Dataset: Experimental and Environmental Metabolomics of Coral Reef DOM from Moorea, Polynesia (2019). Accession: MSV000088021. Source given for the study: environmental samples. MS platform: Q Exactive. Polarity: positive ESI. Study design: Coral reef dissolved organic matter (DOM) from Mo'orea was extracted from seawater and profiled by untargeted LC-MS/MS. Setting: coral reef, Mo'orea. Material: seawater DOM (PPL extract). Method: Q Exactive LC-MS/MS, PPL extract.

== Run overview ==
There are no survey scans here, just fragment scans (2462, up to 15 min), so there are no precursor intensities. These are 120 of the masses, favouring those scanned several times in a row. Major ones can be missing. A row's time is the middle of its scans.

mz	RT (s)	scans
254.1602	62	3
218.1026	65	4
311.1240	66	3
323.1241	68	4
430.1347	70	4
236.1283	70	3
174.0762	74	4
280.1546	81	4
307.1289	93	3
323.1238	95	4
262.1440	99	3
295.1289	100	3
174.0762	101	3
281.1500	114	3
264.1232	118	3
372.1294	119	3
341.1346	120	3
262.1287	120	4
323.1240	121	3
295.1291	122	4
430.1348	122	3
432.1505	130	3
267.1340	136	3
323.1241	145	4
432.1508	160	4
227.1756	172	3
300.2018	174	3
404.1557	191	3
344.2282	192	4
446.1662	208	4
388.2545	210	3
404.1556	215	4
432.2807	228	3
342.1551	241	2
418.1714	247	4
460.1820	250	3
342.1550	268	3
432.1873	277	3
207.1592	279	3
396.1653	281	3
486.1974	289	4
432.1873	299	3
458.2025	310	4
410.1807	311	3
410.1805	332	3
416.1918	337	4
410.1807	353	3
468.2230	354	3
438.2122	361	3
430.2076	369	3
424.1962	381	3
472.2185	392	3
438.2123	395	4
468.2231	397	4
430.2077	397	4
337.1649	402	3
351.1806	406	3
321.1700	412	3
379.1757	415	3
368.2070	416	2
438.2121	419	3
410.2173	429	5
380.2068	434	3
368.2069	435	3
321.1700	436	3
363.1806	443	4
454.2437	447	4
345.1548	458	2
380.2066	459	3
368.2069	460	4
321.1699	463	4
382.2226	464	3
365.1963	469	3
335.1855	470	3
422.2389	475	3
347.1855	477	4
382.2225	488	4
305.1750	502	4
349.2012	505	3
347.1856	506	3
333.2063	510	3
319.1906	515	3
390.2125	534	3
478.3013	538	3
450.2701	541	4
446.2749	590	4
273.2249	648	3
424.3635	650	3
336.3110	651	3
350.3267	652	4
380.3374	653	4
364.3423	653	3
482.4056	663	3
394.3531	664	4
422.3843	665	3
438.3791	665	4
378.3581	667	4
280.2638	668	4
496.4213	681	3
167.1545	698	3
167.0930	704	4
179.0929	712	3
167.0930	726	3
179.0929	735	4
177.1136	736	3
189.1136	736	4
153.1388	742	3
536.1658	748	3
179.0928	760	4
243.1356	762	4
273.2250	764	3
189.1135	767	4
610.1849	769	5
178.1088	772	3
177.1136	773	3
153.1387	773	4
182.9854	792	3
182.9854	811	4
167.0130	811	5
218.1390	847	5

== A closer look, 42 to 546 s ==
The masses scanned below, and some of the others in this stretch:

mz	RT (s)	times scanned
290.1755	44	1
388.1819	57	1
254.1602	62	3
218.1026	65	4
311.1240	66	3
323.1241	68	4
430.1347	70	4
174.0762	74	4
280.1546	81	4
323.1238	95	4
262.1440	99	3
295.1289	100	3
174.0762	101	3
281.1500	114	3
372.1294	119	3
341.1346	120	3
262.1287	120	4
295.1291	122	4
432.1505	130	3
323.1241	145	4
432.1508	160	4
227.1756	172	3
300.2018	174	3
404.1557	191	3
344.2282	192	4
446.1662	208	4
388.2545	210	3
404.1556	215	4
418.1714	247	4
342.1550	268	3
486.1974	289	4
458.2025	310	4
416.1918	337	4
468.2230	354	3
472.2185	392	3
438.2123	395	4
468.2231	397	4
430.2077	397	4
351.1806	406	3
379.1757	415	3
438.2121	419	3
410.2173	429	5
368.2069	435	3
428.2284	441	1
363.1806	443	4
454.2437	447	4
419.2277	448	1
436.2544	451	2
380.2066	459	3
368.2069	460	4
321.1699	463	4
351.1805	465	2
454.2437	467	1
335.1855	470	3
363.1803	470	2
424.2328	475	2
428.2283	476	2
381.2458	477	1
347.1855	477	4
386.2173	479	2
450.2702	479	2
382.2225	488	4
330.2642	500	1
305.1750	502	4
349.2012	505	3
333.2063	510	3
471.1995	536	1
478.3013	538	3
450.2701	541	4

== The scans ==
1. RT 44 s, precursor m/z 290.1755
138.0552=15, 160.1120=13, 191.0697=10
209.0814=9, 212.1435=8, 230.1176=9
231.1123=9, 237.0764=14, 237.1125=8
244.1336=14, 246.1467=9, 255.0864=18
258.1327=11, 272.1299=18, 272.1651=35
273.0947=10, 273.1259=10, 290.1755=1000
Ion formula C17H24NO3+; adduct and structure open. Estimated probability 0.91.
Peak assignments: 138.0552 C7H8NO2+; 160.1120 C11H14N+; 191.0697 C11H11O3+ (C6H13N lost); 212.1435 C15H18N+ (C2H6O3 lost); 230.1176 C14H16NO2+ (C3H8O lost); 244.1336 C15H18NO2+ (C2H6O lost); 272.1651 C17H22NO2+ (H2O lost); 290.1755 C17H24NO3+ (precursor)

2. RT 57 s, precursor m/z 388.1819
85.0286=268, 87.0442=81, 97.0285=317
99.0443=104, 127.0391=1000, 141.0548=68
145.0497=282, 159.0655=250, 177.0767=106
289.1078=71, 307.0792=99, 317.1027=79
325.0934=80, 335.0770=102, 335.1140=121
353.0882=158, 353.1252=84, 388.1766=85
Ion C14H30NO11+, likely [M+NH4]+ of C14H26O11; structure open. Estimated probability 0.91. Class: Organooxygen compounds.
Peak assignments: 85.0286 C4H5O2+; 87.0442 C4H7O2+; 97.0285 C5H5O2+; 99.0443 C5H7O2+; 127.0391 C6H7O3+; 141.0548 C7H9O3+; 145.0497 C6H9O4+; 159.0655 C7H11O4+; 177.0767 C7H13O5+

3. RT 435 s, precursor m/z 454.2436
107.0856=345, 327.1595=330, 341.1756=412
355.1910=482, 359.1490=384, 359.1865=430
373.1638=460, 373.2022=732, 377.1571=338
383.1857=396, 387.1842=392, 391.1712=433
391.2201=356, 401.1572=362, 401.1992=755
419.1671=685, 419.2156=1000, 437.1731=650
Ion formula C23H36NO8+; adduct and structure open. Estimated probability 1.00.
Peak assignments: 107.0856 C8H11+; 327.1595 C20H23O4+; 341.1756 C21H25O4+; 355.1910 C22H27O4+; 359.1490 C20H23O6+; 359.1865 C21H27O5+; 373.2022 C22H29O5+; 383.1857 C23H27O5+

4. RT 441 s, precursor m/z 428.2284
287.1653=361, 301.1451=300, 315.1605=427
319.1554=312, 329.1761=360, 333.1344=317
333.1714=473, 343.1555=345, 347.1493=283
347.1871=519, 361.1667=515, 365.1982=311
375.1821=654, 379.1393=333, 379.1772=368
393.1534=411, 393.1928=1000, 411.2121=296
Ion C21H34NO8+, likely [M+NH4]+ of C21H30O8; structure open.

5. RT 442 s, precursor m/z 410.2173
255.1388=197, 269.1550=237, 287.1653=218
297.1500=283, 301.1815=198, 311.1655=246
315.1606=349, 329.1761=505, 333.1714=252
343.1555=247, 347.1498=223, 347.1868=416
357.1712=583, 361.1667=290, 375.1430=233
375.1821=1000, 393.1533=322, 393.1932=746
Ion C21H32NO7+, likely [M+NH4]+ of C21H28O7; structure open.

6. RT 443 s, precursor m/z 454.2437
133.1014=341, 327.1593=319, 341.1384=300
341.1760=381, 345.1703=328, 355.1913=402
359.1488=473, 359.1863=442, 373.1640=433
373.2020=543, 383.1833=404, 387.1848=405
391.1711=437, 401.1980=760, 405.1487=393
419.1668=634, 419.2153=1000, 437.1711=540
Ion formula C23H36NO8+; adduct and structure open. Estimated probability 1.00.
Peak assignments: 133.1014 C10H13+; 327.1593 C20H23O4+; 341.1384 C20H21O5+; 341.1760 C21H25O4+; 345.1703 C20H25O5+; 355.1913 C22H27O4+; 359.1488 C20H23O6+; 359.1863 C21H27O5+; 373.1640 C21H25O6+; 373.2020 C22H29O5+

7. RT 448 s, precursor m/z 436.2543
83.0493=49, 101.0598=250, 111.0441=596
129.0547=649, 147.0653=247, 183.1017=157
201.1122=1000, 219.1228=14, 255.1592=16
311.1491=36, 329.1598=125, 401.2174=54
[M+NH4]+ of C20H34O9; best candidate, uncertain: (AA-BD)2 linear, O=C(O)CCCCC(=O)OCCCCOC(=O)CCCCC(=O)OCCCCO. Estimated probability 0.63. Class: Hydroxy acids and derivatives.
Peak assignments: 83.0493 C5H7O+; 101.0598 C5H9O2+; 111.0441 C6H7O2+; 129.0547 C6H9O3+; 147.0653 C6H11O4+; 183.1017 C10H15O3+; 201.1122 C10H17O4+; 401.2174 C20H33O8+ (H2O + NH3 lost)
Chance of each structure for C20H34O9 [M+NH4]+: 63% (AA-BD)2 linear, O=C(O)CCCCC(=O)OCCCCOC(=O)CCCCC(=O)OCCCCO; 37% none of these

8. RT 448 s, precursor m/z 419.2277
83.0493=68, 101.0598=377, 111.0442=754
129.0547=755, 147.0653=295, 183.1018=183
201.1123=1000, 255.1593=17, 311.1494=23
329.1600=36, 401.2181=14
Comes out with scan 7, and the two masses fit one molecule, C20H34O9, as [M+NH4]+ there and [M+H]+ here. [M+H]+ of C20H34O9. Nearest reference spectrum (AA-BD)2 linear, O=C(O)CCCCC(=O)OCCCCOC(=O)CCCCC(=O)OCCCCO; the fit is partial, so an isomer is as likely.
Peak assignments: 83.0493 C5H7O+; 101.0598 C5H9O2+; 111.0442 C6H7O2+; 129.0547 C6H9O3+; 147.0653 C6H11O4+; 183.1018 C10H15O3+; 201.1123 C10H17O4+; 255.1593 C14H23O4+; 329.1600 C16H25O7+ (C4H10O2 lost); 401.2181 C20H33O8+ (H2O lost)

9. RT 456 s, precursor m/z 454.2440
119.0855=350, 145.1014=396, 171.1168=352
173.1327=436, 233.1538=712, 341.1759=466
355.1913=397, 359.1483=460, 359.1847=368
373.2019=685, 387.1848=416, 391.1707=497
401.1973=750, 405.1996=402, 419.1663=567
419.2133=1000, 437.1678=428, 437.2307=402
Ion formula C23H36NO8+; adduct and structure open. Estimated probability 0.99.
Peak assignments: 119.0855 C9H11+; 145.1014 C11H13+; 171.1168 C13H15+; 173.1327 C13H17+; 233.1538 C15H21O2+; 341.1759 C21H25O4+; 355.1913 C22H27O4+; 359.1483 C20H23O6+; 359.1847 C21H27O5+; 373.2019 C22H29O5+; 401.1973 C23H29O6+ (2 H2O + NH3 lost)

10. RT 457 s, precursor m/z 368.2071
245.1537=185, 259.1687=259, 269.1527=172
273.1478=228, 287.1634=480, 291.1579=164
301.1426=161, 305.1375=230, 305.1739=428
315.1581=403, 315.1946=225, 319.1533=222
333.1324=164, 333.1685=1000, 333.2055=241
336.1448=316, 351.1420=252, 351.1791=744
Ion C19H30NO6+, likely [M+NH4]+ of C19H26O6; structure open.

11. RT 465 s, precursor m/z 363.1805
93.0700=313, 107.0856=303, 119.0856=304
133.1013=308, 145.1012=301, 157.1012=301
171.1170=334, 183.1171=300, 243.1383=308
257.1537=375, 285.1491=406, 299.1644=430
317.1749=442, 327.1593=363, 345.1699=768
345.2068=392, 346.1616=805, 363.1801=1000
Ion C20H27O6+, likely [M+H]+ of C20H26O6; structure open. Estimated probability 0.91.
Peak assignments: 93.0700 C7H9+; 107.0856 C8H11+; 119.0856 C9H11+; 133.1013 C10H13+; 145.1012 C11H13+; 157.1012 C12H13+; 171.1170 C13H15+; 183.1171 C14H15+; 243.1383 C16H19O2+; 257.1537 C17H21O2+; 285.1491 C18H21O3+ (C2H6O3 lost); 299.1644 C19H23O3+ (CH2O2 + H2O lost); 317.1749 C19H25O4+ (CH2O2 lost); 327.1593 C20H23O4+ (2 H2O lost); 345.1699 C20H25O5+ (H2O lost); 363.1801 C20H27O6+ (precursor)

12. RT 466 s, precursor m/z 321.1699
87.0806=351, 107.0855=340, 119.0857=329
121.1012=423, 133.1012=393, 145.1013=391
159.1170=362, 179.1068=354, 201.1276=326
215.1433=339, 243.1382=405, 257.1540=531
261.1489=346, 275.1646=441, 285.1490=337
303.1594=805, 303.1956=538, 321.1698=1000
Ion C18H25O5+, likely [M+H]+ of C18H24O5; structure open. Estimated probability 0.89.
Peak assignments: 87.0806 C5H11O+; 107.0855 C8H11+; 119.0857 C9H11+; 121.1012 C9H13+; 133.1012 C10H13+; 145.1013 C11H13+; 159.1170 C12H15+; 179.1068 C11H15O2+; 201.1276 C14H17O+; 215.1433 C15H19O+; 243.1382 C16H19O2+ (C2H6O3 lost); 257.1540 C17H21O2+ (CH2O2 + H2O lost); 261.1489 C16H21O3+ (C2H4O2 lost); 275.1646 C17H23O3+ (CH2O2 lost); 285.1490 C18H21O3+ (2 H2O lost); 303.1594 C18H23O4+ (H2O lost); 321.1698 C18H25O5+ (precursor)

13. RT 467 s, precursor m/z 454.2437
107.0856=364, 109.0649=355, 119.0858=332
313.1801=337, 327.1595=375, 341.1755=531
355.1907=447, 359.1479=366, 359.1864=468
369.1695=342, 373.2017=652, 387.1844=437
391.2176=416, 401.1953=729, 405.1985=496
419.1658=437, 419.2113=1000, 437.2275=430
Ion C23H36NO8+, likely [M+NH4]+ of C23H32O8; structure open. Estimated probability 0.96. Class: Prenol lipids.
Peak assignments: 107.0856 C8H11+; 109.0649 C7H9O+; 119.0858 C9H11+; 313.1801 C20H25O3+; 327.1595 C20H23O4+; 341.1755 C21H25O4+; 355.1907 C22H27O4+; 359.1864 C21H27O5+; 369.1695 C22H25O5+; 373.2017 C22H29O5+; 401.1953 C23H29O6+ (2 H2O + NH3 lost)

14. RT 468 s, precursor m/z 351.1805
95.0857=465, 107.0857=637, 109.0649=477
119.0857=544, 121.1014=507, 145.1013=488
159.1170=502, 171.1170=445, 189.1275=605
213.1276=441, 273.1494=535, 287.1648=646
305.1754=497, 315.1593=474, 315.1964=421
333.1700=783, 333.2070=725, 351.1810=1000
Ion C19H27O6+, likely [M+H]+ of C19H26O6; structure open. Estimated probability 0.87.
Peak assignments: 95.0857 C7H11+; 107.0857 C8H11+; 109.0649 C7H9O+; 119.0857 C9H11+; 121.1014 C9H13+; 145.1013 C11H13+; 159.1170 C12H15+; 171.1170 C13H15+; 189.1275 C13H17O+; 213.1276 C15H17O+; 273.1494 C17H21O3+ (C2H6O3 lost); 287.1648 C18H23O3+ (CH2O2 + H2O lost); 305.1754 C18H25O4+ (CH2O2 lost); 315.1593 C19H23O4+ (2 H2O lost); 333.1700 C19H25O5+ (H2O lost); 351.1810 C19H27O6+ (precursor)

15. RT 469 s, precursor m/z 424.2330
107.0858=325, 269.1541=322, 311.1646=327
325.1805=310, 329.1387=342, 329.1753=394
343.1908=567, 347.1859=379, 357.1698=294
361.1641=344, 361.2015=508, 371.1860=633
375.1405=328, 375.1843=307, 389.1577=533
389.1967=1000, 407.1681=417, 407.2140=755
Ion C22H34NO7+, likely [M+NH4]+ of C22H30O7; structure open. Estimated probability 0.88.
Peak assignments: 107.0858 C8H11+; 311.1646 C20H23O3+; 325.1805 C21H25O3+; 329.1387 C19H21O5+; 329.1753 C20H25O4+; 343.1908 C21H27O4+; 347.1859 C20H27O5+ (C2H7NO2 lost); 357.1698 C21H25O5+; 361.1641 C20H25O6+; 361.2015 C21H29O5+ (CH5NO2 lost); 371.1860 C22H27O5+ (2 H2O + NH3 lost); 389.1967 C22H29O6+ (H2O + NH3 lost)

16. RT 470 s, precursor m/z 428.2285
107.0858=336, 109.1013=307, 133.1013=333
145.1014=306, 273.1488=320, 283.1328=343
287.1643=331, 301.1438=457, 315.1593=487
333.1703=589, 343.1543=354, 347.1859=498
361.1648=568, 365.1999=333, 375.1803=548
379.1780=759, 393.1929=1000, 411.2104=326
Ion C21H34NO8+, likely [M+NH4]+ of C21H30O8; structure open. Estimated probability 0.91.
Peak assignments: 107.0858 C8H11+; 109.1013 C8H13+; 133.1013 C10H13+; 145.1014 C11H13+; 283.1328 C18H19O3+; 287.1643 C18H23O3+; 301.1438 C18H21O4+; 315.1593 C19H23O4+; 333.1703 C19H25O5+; 343.1543 C20H23O5+; 347.1859 C20H27O5+; 361.1648 C20H25O6+; 375.1803 C21H27O6+ (2 H2O + NH3 lost)

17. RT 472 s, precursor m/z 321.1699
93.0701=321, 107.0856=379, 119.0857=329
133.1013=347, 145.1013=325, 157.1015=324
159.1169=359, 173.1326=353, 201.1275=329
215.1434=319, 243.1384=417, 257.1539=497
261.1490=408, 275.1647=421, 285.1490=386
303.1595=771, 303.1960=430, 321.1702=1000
Ion C18H25O5+, likely [M+H]+ of C18H24O5; structure open. Estimated probability 0.90.
Peak assignments: 93.0701 C7H9+; 107.0856 C8H11+; 119.0857 C9H11+; 133.1013 C10H13+; 145.1013 C11H13+; 157.1015 C12H13+; 159.1169 C12H15+; 173.1326 C13H17+; 201.1275 C14H17O+; 215.1434 C15H19O+; 243.1384 C16H19O2+ (C2H6O3 lost); 257.1539 C17H21O2+ (CH2O2 + H2O lost); 261.1490 C16H21O3+ (C2H4O2 lost); 275.1647 C17H23O3+ (CH2O2 lost); 285.1490 C18H21O3+ (2 H2O lost); 303.1595 C18H23O4+ (H2O lost); 321.1702 C18H25O5+ (precursor)

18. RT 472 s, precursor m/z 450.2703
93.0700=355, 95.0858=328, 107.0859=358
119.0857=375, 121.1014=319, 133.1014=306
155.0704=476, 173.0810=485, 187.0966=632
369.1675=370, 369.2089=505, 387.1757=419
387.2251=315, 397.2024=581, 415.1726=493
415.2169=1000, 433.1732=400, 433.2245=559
Ion formula C21H40NO9+; adduct and structure open. This scan alone may not settle the call. Estimated probability 0.95.
Peak assignments: 93.0700 C7H9+; 95.0858 C7H11+; 107.0859 C8H11+; 119.0857 C9H11+; 121.1014 C9H13+; 133.1014 C10H13+; 155.0704 C8H11O3+; 173.0810 C8H13O4+; 187.0966 C9H15O4+; 387.2251 C19H33NO7+•

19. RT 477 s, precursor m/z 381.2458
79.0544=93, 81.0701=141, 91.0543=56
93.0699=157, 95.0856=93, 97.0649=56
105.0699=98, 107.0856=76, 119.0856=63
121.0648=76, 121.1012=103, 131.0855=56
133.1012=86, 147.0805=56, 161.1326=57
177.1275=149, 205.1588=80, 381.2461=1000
Ranked ion formulas (unconfirmed): C22H37O3S+, score 0.37. Low-mass fragments fit 161.1326 C12H17+, 133.1012 C10H13+, 131.0855 C10H11+, 121.1012 C9H13+, 121.0648 C8H9O+, 119.0856 C9H11+, 107.0856 C8H11+, 105.0699 C8H9+, 97.0649 C6H9O+, 95.0856 C7H11+, 93.0699 C7H9+, 91.0543 C7H7+, 81.0701 C6H9+, 79.0544 C6H7+.

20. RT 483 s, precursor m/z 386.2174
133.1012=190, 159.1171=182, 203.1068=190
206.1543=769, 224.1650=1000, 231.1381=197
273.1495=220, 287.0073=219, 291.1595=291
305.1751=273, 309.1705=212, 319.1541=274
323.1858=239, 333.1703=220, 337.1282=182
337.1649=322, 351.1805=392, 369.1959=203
Ion C19H32NO7+, likely [M+H]+ of C19H31NO7; structure open. Estimated probability 0.89.
Peak assignments: 133.1012 C10H13+; 159.1171 C12H15+; 203.1068 C13H15O2+; 206.1543 C13H20NO+; 224.1650 C13H22NO2+; 273.1495 C17H21O3+; 291.1595 C17H23O4+; 305.1751 C18H25O4+; 309.1705 C17H25O5+ (C2H7NO2 lost); 319.1541 C18H23O5+; 323.1858 C18H27O5+ (CH5NO2 lost); 333.1703 C19H25O5+ (2 H2O + NH3 lost); 337.1649 C18H25O6+; 351.1805 C19H27O6+ (H2O + NH3 lost)

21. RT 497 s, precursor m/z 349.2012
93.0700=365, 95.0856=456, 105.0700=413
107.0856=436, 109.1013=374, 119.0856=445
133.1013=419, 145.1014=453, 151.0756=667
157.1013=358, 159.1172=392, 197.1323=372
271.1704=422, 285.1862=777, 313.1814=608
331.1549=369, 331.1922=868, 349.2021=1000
Ion C20H29O5+, likely [M+H]+ of C20H28O5; structure open. Estimated probability 0.89.
Peak assignments: 93.0700 C7H9+; 95.0856 C7H11+; 105.0700 C8H9+; 107.0856 C8H11+; 109.1013 C8H13+; 119.0856 C9H11+; 133.1013 C10H13+; 145.1014 C11H13+; 151.0756 C9H11O2+; 157.1013 C12H13+; 159.1172 C12H15+; 197.1323 C15H17+; 271.1704 C18H23O2+ (C2H6O3 lost); 285.1862 C19H25O2+ (CH2O2 + H2O lost); 349.2021 C20H29O5+ (precursor)

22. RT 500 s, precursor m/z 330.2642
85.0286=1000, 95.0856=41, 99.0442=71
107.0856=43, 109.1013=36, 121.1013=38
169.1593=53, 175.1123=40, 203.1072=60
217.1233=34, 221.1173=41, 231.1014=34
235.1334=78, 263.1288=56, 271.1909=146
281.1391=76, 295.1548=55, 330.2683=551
acylcarnitine; CAR 11:0; C18H35NO4; [M+H]+.
Peak assignments: 85.0286 C4H5O2+; 95.0856 C7H11+; 99.0442 C5H7O2+; 107.0856 C8H11+; 169.1593 C11H21O+; 175.1123 C12H15O+; 271.1909 C15H27O4+ (C3H9N lost)

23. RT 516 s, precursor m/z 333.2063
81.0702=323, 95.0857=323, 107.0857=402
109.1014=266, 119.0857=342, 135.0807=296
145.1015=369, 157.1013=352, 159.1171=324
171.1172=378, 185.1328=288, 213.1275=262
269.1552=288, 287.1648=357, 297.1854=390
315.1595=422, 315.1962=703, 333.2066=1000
Ion C20H29O4+, likely [M+H]+ of C20H28O4; structure open. Estimated probability 0.87.
Peak assignments: 81.0702 C6H9+; 95.0857 C7H11+; 107.0857 C8H11+; 109.1014 C8H13+; 119.0857 C9H11+; 135.0807 C9H11O+; 145.1015 C11H13+; 157.1013 C12H13+; 159.1171 C12H15+; 171.1172 C13H15+; 185.1328 C14H17+; 213.1275 C15H17O+; 287.1648 C18H23O3+ (C2H6O lost); 297.1854 C20H25O2+ (2 H2O lost); 315.1962 C20H27O3+ (H2O lost); 333.2066 C20H29O4+ (precursor)

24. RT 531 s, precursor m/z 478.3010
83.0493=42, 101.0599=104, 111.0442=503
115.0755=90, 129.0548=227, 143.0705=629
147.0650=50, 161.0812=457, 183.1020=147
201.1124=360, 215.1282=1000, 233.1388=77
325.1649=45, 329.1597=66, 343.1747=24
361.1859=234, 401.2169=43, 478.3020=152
Ion C23H44NO9+, likely [M+NH4]+ of C23H40O9; structure open. Estimated probability 0.89.
Peak assignments: 83.0493 C5H7O+; 101.0599 C5H9O2+; 111.0442 C6H7O2+; 115.0755 C6H11O2+; 129.0548 C6H9O3+; 143.0705 C7H11O3+; 147.0650 C6H11O4+; 161.0812 C7H13O4+; 183.1020 C10H15O3+; 201.1124 C10H17O4+; 215.1282 C11H19O4+; 233.1388 C11H21O5+; 361.1859 C17H29O8+; 401.2169 C20H33O8+; 478.3020 C23H44NO9+ (precursor)

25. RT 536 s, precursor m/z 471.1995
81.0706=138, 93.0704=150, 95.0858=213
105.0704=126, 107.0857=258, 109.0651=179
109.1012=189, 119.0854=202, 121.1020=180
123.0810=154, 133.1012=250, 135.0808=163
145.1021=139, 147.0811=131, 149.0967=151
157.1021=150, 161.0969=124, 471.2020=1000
Ion formula C21H36KO9+; adduct and structure open. Another ion of the same compound would help confirm this. Estimated probability 0.91.
Peak assignments: 81.0706 C6H9+; 93.0704 C7H9+; 95.0858 C7H11+; 105.0704 C8H9+; 107.0857 C8H11+; 109.0651 C7H9O+; 109.1012 C8H13+; 119.0854 C9H11+; 121.1020 C9H13+; 123.0810 C8H11O+; 133.1012 C10H13+; 135.0808 C9H11O+; 145.1021 C11H13+; 147.0811 C10H11O+; 149.0967 C10H13O+; 157.1021 C12H13+; 161.0969 C11H13O+; 471.2020 C21H36KO9+ (precursor)

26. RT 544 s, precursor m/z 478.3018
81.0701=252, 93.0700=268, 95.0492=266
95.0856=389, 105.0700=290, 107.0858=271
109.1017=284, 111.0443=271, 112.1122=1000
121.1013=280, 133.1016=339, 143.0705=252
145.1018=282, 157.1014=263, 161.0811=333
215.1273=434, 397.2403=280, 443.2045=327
Ion formula probably C23H44NO9+. This scan alone may not settle the call. Estimated probability 0.88.
Peak assignments: 81.0701 C6H9+; 93.0700 C7H9+; 95.0492 C6H7O+; 95.0856 C7H11+; 105.0700 C8H9+; 107.0858 C8H11+; 109.1017 C8H13+; 111.0443 C6H7O2+; 121.1013 C9H13+; 133.1016 C10H13+; 143.0705 C7H11O3+; 145.1018 C11H13+; 157.1014 C12H13+; 161.0811 C7H13O4+; 215.1273 C11H19O4+

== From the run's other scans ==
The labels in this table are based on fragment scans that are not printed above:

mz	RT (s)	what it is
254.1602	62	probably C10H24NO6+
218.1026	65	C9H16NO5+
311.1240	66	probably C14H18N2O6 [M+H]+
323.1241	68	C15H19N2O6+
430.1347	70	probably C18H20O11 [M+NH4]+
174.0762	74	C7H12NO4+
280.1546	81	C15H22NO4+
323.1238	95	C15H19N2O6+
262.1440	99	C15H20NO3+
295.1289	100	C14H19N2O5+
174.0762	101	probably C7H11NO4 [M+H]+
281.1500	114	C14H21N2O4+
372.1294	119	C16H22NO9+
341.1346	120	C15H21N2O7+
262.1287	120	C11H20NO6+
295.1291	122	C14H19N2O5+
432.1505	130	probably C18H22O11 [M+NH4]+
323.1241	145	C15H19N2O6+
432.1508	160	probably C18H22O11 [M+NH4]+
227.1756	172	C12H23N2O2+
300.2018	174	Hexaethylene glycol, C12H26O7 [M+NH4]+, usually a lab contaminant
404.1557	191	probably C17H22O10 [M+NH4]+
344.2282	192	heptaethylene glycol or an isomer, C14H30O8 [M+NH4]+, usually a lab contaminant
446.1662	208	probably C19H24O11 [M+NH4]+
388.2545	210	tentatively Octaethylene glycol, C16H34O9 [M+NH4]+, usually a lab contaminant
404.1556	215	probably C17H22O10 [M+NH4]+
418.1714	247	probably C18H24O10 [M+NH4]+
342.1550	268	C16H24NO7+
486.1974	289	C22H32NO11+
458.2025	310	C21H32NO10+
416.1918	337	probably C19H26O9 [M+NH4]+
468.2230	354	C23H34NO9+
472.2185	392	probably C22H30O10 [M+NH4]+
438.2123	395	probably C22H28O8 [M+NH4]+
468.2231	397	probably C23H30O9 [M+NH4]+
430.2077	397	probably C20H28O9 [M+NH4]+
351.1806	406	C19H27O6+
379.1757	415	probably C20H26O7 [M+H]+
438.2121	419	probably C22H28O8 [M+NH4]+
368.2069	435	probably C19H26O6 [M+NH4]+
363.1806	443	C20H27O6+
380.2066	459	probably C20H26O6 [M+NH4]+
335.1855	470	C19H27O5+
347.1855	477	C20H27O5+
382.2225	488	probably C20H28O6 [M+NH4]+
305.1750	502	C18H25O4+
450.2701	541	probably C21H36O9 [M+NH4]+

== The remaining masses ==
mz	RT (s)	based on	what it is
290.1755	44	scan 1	C17H24NO3+
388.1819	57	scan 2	probably C14H26O11 [M+NH4]+
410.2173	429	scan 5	probably C21H28O7 [M+NH4]+
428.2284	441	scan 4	probably C21H30O8 [M+NH4]+
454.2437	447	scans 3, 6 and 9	C23H36NO8+
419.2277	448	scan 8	tentatively (AA-BD)2 linear or an isomer, C20H34O9 [M+H]+, usually a lab contaminant
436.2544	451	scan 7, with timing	probably [M+NH4]+ of the molecule that gives 419.2277 (tentatively (AA-BD)2 linear or an isomer), usually a lab contaminant
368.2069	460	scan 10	probably C19H26O6 [M+NH4]+
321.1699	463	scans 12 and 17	probably C18H24O5 [M+H]+
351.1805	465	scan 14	probably C19H26O6 [M+H]+
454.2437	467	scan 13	probably C23H32O8 [M+NH4]+
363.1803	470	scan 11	probably C20H26O6 [M+H]+
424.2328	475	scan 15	probably C22H30O7 [M+NH4]+
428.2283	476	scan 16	probably C21H30O8 [M+NH4]+
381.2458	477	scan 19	unlabelled
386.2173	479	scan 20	probably C19H31NO7 [M+H]+
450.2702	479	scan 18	probably C21H40NO9+
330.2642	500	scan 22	CAR 11:0, C18H35NO4 [M+H]+
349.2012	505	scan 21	probably C20H28O5 [M+H]+
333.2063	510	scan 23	probably C20H28O4 [M+H]+
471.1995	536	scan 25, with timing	probably [M+K]+ of the molecule that gives 450.2701 (C21H36O9)
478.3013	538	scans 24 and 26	probably C23H40O9 [M+NH4]+

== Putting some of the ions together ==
- At 448 s, 2 masses probably come from one molecule, tentatively (AA-BD)2 linear or an isomer (C20H34O9), usually a lab contaminant: 419.2277 [M+H]+ and 436.2544 [M+NH4]+.
- At 541 s, 2 masses probably come from one molecule, C21H36O9: 450.2701 [M+NH4]+ and 471.1995 [M+K]+.